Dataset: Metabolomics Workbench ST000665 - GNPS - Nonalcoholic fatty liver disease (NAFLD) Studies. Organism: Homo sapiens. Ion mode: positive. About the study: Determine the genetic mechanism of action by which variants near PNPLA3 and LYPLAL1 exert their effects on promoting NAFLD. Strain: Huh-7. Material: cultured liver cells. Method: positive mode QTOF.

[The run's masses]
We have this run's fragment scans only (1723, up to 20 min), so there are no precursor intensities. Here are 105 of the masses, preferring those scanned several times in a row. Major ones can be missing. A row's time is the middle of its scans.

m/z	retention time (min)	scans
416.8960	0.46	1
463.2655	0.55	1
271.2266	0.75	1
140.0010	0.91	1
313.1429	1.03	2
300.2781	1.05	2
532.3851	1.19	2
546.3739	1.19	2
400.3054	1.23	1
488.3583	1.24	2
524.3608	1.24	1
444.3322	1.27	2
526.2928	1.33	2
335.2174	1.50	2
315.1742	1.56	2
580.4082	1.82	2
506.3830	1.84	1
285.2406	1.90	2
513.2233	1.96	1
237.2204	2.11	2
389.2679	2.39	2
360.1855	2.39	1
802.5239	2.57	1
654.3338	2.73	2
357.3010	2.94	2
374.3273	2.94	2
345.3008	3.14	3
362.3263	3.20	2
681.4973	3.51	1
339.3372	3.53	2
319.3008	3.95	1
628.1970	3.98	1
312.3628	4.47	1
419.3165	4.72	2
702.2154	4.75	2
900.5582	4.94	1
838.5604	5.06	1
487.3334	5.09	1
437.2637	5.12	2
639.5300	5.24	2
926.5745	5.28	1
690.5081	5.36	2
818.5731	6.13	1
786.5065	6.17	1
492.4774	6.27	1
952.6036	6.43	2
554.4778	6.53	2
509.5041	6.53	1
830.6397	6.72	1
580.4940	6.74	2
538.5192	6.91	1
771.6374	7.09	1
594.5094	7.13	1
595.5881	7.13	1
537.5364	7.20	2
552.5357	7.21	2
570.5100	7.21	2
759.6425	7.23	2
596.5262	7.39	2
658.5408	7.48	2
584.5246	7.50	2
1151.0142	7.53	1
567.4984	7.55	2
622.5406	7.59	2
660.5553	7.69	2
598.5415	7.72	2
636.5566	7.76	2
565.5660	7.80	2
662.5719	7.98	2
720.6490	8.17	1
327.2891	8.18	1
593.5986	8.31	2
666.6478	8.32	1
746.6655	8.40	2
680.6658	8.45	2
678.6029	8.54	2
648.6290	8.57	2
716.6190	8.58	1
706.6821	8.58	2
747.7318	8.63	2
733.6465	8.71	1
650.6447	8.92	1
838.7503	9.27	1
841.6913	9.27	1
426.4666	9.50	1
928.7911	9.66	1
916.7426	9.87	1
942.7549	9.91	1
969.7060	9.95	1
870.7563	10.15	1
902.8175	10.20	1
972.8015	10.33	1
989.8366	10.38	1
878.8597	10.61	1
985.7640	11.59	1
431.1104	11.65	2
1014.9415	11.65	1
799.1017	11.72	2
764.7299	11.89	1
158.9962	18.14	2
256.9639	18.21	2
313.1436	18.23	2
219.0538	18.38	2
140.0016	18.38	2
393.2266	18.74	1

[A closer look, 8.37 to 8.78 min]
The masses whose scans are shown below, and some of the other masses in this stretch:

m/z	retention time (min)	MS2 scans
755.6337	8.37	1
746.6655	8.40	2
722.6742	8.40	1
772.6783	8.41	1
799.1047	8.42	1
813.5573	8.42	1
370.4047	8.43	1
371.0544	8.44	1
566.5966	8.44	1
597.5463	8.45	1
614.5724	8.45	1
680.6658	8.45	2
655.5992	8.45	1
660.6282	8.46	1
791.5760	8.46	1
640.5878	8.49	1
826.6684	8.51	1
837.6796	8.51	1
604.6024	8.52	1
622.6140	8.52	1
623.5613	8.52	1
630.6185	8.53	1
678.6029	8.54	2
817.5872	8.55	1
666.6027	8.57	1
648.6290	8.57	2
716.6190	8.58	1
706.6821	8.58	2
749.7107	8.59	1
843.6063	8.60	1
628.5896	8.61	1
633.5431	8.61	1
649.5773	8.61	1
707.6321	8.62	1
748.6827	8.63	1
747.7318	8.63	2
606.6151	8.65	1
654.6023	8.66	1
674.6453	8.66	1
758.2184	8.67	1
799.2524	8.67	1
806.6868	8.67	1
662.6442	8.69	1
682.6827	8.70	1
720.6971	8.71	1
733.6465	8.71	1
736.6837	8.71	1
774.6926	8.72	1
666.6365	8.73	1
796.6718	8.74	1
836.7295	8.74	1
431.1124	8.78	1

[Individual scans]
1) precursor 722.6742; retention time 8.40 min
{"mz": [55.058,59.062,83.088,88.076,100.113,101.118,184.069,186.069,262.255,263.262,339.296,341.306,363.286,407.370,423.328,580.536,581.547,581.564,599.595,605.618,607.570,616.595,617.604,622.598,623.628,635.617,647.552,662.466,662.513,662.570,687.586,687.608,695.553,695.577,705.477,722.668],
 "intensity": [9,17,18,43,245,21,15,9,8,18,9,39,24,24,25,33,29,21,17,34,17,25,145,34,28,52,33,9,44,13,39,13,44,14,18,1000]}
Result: By mass alone: 100.113 C6H14N+, 88.076 C4H10NO+.

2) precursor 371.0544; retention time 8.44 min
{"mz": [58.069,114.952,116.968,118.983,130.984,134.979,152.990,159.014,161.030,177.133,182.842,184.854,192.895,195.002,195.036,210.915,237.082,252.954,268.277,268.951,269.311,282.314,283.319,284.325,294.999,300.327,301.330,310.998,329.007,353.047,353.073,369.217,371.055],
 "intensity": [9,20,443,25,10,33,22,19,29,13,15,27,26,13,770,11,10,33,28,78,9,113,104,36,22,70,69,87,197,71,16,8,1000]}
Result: Reads as metal adduct ion. Confidence 0.78.

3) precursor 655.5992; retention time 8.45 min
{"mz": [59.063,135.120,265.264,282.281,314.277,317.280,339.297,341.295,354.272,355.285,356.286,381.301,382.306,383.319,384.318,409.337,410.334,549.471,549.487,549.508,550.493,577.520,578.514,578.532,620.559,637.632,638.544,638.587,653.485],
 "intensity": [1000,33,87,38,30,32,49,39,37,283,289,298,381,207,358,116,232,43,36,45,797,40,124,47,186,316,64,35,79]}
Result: Tentative composition C39H79N2O5+. This scan alone may not settle the call.

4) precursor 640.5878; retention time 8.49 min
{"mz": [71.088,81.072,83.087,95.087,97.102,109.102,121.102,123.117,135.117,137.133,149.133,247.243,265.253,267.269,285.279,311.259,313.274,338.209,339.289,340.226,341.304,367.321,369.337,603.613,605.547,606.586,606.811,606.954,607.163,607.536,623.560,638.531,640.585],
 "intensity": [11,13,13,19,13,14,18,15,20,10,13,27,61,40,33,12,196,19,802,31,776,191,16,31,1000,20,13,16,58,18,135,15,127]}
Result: Fragments are those of a diacylglycerol. Mass fits DG 18:0_18:1, C39H74O5, as [M+NH4]+.
Peak assignments:
  640.585 = C39H78NO5+ (precursor)
  623.560 = C39H75O5+ (loss of NH3)
  367.321 = C23H43O3+
  341.304 = C21H41O3+
  339.289 = C21H39O3+
  313.274 = C19H37O3+
  265.253 = C18H33O+

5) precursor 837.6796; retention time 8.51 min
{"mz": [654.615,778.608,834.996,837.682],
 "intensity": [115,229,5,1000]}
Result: Probably SM 42:1;O2, C47H95N2O6P, as [M+Na]+. Confidence 0.84.
Peak assignments:
  837.682 = C47H95N2NaO6P+ (precursor)
  778.608 = C44H86NNaO6P+ (loss of C3H9N)

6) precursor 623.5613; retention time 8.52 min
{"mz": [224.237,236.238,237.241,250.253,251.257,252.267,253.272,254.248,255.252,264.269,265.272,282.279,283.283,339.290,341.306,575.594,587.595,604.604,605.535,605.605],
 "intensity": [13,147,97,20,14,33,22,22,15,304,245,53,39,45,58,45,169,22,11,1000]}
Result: Elutes with scan 4, and the two masses fit one molecule, C39H74O5, as [M+NH4]+ there and [M+H]+ here. That would make the ion C39H75O5+.

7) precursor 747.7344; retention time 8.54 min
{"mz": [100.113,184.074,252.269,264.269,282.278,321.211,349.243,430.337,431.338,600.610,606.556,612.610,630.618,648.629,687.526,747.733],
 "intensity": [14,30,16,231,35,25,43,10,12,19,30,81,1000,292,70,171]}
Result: Tentatively the lipid Cer 48:3;O2 (C48H91NO3, [M+NH4]+). Confidence 0.64.
Peak assignments:
  747.733 = C48H95N2O3+ (precursor)
  648.629 = C42H82NO3+ (loss of C6H13N)
  630.618 = C42H80NO2+ (loss of C6H15NO)
  264.269 = C18H34N+

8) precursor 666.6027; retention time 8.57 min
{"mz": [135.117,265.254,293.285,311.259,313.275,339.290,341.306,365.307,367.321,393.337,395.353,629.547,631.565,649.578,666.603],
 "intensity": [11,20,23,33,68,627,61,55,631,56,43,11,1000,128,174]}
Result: Lipid: DG 18:1_20:1 (C41H76O5, [M+NH4]+).
Peak assignments:
  666.603 = C41H80NO5+ (precursor)
  649.578 = C41H77O5+ (loss of NH3)
  631.565 = C41H75O4+ (loss of H2O + NH3)
  395.353 = C25H47O3+
  393.337 = C25H45O3+
  367.321 = C23H43O3+
  365.307 = C23H41O3+
  341.306 = C21H41O3+
  339.290 = C21H39O3+
  313.275 = C19H37O3+

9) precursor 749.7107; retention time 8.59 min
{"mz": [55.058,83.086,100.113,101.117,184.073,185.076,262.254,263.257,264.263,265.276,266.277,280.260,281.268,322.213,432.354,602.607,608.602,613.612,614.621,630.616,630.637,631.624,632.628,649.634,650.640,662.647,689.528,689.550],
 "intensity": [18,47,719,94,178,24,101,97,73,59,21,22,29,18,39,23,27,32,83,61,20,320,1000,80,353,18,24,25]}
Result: By mass alone: 100.113 C6H14N+. Candidate ion formulas, none certain: C47H93N2O4+, score 0.12.

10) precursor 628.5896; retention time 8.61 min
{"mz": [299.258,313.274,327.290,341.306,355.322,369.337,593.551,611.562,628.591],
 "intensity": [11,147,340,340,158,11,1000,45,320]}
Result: Level 3: DG 35:0 | C38H74O5 | [M+NH4]+.
Peak assignments:
  628.591 = C38H78NO5+ (precursor)
  611.562 = C38H75O5+ (loss of NH3)
  593.551 = C38H73O4+ (loss of H2O + NH3)
  355.322 = C22H43O3+
  341.306 = C21H41O3+
  327.290 = C20H39O3+
  313.274 = C19H37O3+

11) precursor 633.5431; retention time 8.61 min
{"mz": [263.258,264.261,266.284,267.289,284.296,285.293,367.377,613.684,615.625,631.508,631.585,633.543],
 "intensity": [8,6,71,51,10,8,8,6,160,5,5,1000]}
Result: Elutes with scan 10, and the two masses fit one molecule, C38H74O5, as [M+NH4]+ there and [M+Na]+ here. That would make the ion C38H74NaO5+.

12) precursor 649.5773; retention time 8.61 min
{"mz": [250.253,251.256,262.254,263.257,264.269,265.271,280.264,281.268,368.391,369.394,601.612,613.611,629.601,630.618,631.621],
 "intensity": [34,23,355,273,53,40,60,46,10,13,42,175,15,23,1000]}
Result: Appears at about the same time as scan 8, and the two masses fit one molecule, C41H76O5, as [M+NH4]+ there and [M+H]+ here. That would make the ion C41H77O5+.

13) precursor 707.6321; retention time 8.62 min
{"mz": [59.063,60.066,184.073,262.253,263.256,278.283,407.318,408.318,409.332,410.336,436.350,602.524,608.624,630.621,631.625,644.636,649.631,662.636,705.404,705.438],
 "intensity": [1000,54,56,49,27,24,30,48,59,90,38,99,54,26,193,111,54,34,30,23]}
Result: Tentative composition C43H83N2O5+. Another ion of the same compound would help confirm this.

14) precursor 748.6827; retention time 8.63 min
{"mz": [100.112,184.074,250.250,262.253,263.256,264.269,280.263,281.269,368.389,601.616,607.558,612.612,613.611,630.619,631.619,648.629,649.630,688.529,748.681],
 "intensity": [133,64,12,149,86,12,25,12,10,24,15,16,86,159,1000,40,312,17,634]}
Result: Tentative composition C47H90NO5+. Confidence 0.65.
Peak assignments:
  748.681 = C47H90NO5+ (precursor)
  649.630 = C46H81O+
  631.619 = C46H79+
  630.619 = C42H80NO2+ (loss of C5H10O3)
  613.611 = C39H81O4+ (loss of C8H9NO)
  262.253 = C18H32N+
  100.112 = C6H14N+

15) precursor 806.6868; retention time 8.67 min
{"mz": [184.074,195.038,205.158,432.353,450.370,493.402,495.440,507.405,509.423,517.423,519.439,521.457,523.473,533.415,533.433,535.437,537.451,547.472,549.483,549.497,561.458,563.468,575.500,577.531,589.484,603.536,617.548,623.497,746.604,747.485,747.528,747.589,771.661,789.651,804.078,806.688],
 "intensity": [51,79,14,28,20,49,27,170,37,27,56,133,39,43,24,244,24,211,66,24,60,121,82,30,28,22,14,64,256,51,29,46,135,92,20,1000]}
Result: Tentative composition C49H92NO7+. Confidence 0.56.
Peak assignments:
  806.688 = C49H92NO7+ (precursor)
  746.604 = C46H82O7+•
  617.548 = C40H73O4+ (loss of C9H19NO3)
  603.536 = C39H71O4+
  589.484 = C37H65O5+
  563.468 = C35H63O5+
  547.472 = C35H63O4+
  537.451 = C33H61O5+
  535.437 = C33H59O5+
  523.473 = C33H63O4+
  521.457 = C33H61O4+
  519.439 = C33H59O4+
  517.423 = C33H57O4+
  509.423 = C31H57O5+
  507.405 = C31H55O5+
  495.440 = C31H59O4+

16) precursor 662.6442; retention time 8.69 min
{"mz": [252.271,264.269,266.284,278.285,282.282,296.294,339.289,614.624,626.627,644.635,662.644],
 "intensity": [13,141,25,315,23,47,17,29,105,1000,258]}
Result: Tentatively the lipid Cer 43:2;O2 (C43H83NO3, [M+H]+). Confidence 0.59.
Peak assignments:
  662.644 = C43H84NO3+ (precursor)
  644.635 = C43H82NO2+ (loss of H2O)
  626.627 = C43H80NO+ (loss of 2 H2O)
  296.294 = C19H38NO+
  278.285 = C19H36N+
  264.269 = C18H34N+

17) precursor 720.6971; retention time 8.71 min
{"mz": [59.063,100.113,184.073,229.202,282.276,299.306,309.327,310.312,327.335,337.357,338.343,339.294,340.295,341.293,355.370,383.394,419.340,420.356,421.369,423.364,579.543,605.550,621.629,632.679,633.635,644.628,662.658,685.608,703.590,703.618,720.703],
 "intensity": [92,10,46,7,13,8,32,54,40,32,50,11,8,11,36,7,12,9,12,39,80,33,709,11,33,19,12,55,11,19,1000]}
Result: Candidate ion formulas, none certain: C45H90N3O3+, score 0.38.

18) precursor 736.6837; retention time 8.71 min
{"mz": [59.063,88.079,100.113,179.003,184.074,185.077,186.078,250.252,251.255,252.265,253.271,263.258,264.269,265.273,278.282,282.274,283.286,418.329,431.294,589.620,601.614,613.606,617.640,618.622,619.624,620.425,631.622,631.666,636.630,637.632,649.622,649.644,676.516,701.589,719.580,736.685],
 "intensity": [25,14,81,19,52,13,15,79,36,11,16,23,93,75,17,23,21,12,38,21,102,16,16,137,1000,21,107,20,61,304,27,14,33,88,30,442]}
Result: Candidate ion formulas, none certain: C46H90NO5+, score 0.61. Assuming C46H90NO5+: fragments: 637.632 C45H81O+, 636.630 C41H82NO3+, 618.622 C41H80NO2+, 264.269 C18H34N+, 250.252 C17H32N+.

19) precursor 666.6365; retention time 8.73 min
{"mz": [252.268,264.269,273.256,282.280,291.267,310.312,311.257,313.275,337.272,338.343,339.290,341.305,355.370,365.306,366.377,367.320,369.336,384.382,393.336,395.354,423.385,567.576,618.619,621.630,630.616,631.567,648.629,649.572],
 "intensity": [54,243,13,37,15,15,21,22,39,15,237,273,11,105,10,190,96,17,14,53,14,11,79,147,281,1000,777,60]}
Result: Tentative composition C42H84NO4+. Confidence 0.83.
Peak assignments:
  648.629 = C42H82NO3+ (loss of H2O)
  630.616 = C42H80NO2+ (loss of 2 H2O)
  618.619 = C41H80NO2+ (loss of CH4O2)
  395.354 = C25H47O3+
  369.336 = C23H45O3+
  367.320 = C23H43O3+
  365.306 = C23H41O3+
  341.305 = C21H41O3+
  339.290 = C21H39O3+
  264.269 = C18H34N+
  252.268 = C17H34N+

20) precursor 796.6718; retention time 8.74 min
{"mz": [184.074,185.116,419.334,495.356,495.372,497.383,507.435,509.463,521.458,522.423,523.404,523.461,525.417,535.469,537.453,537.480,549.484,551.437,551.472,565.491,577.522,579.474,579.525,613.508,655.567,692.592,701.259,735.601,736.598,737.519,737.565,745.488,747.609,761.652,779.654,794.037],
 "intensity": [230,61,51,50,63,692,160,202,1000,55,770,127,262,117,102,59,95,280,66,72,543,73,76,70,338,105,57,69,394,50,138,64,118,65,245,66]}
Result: Tentative composition C47H90NO8+. This scan alone may not settle the call. Confidence 0.71.
Peak assignments:
  613.508 = C36H69O7+ (loss of C11H21NO)
  577.522 = C37H69O4+
  551.472 = C34H63O5+
  537.453 = C33H61O5+
  525.417 = C31H57O6+
  523.404 = C31H55O6+
  521.458 = C33H61O4+
  497.383 = C29H53O6+
  495.372 = C29H51O6+
  419.334 = C30H43O+

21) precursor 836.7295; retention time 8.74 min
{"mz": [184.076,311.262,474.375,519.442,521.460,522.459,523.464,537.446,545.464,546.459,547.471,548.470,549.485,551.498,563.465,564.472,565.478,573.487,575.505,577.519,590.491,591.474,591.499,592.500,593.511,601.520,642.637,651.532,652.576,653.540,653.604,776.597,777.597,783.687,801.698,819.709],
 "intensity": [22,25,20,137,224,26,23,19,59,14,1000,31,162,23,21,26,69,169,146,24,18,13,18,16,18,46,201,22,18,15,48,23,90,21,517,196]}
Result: Tentative composition C51H98NO7+. Confidence 0.82.
Peak assignments:
  819.709 = C51H95O7+ (loss of NH3)
  801.698 = C51H93O6+ (loss of H2O + NH3)
  642.637 = C40H84NO4+ (loss of C11H14O3)
  575.505 = C37H67O4+
  549.485 = C35H65O4+
  547.471 = C35H63O4+
  521.460 = C33H61O4+
  519.442 = C33H59O4+

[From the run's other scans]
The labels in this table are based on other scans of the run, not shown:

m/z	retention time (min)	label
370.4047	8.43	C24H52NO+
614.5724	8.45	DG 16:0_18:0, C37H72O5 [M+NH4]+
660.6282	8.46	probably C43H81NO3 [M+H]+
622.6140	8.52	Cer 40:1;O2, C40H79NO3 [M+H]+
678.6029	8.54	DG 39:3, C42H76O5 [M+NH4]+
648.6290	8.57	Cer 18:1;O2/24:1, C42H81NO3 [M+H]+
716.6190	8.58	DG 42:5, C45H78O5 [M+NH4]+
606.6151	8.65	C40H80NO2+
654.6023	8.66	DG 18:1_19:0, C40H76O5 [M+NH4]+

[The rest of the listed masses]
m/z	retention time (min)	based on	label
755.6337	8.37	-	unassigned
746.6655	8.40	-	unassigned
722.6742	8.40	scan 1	unassigned
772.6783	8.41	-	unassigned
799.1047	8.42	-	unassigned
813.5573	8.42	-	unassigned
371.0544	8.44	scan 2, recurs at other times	probably a metal adduct ion (perhaps background, or a peak's tail)
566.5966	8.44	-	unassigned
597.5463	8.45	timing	probably [M+H]+ of the molecule that gives 614.5724 (DG 16:0_18:0)
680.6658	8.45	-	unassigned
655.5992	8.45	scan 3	tentatively C39H79N2O5+
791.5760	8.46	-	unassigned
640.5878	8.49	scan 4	DG 18:0_18:1, C39H74O5 [M+NH4]+
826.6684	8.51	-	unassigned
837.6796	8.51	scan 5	likely SM 42:1;O2, C47H95N2O6P [M+Na]+
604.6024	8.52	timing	probably [M+H-H2O]+ of the molecule that gives 622.6140 (Cer 40:1;O2)
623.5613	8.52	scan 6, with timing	probably [M+H]+ of the molecule that gives 640.5878 (DG 18:0_18:1)
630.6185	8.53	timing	probably [M+H-H2O]+ of the molecule that gives 648.6290 (Cer 18:1;O2/24:1)
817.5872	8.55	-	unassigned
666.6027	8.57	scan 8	DG 18:1_20:1, C41H76O5 [M+NH4]+
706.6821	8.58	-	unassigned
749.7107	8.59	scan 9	unassigned
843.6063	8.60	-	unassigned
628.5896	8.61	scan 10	DG 35:0, C38H74O5 [M+NH4]+
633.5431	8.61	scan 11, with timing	probably [M+Na]+ of the molecule that gives 628.5896 (DG 35:0)
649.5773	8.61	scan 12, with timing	probably [M+H]+ of the molecule that gives 666.6027 (DG 18:1_20:1)
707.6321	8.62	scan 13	tentatively C43H83N2O5+
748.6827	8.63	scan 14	tentatively C47H90NO5+
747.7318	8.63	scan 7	tentatively Cer 48:3;O2, C48H91NO3 [M+NH4]+
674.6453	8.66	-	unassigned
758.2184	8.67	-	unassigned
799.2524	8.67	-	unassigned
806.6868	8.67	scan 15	tentatively C49H92NO7+
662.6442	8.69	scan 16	tentatively Cer 43:2;O2, C43H83NO3 [M+H]+
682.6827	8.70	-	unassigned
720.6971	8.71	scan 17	unassigned
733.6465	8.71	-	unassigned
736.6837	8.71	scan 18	unassigned
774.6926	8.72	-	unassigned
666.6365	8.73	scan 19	tentatively C42H84NO4+
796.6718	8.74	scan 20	tentatively C47H90NO8+
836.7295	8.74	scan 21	tentatively C51H98NO7+
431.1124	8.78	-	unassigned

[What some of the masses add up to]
- At 8.45 min, 2 masses probably come from one molecule, DG 16:0_18:0 (C37H72O5): 614.5724 [M+NH4]+ and 597.5463 [M+H]+.
- At 8.49 min, 2 masses probably come from one molecule, DG 18:0_18:1 (C39H74O5): 640.5878 [M+NH4]+ and 623.5613 [M+H]+.
- At 8.52 min, 2 masses probably come from one molecule, Cer 40:1;O2 (C40H79NO3): 622.6140 [M+H]+ and 604.6024 [M+H-H2O]+.
- At 8.57 min, 2 masses probably come from one molecule, DG 18:1_20:1 (C41H76O5): 666.6027 [M+NH4]+ and 649.5773 [M+H]+.
- At 8.57 min, 2 masses probably come from one molecule, Cer 18:1;O2/24:1 (C42H81NO3): 648.6290 [M+H]+ and 630.6185 [M+H-H2O]+.
- At 8.61 min, 2 masses probably come from one molecule, DG 35:0 (C38H74O5): 628.5896 [M+NH4]+ and 633.5431 [M+Na]+.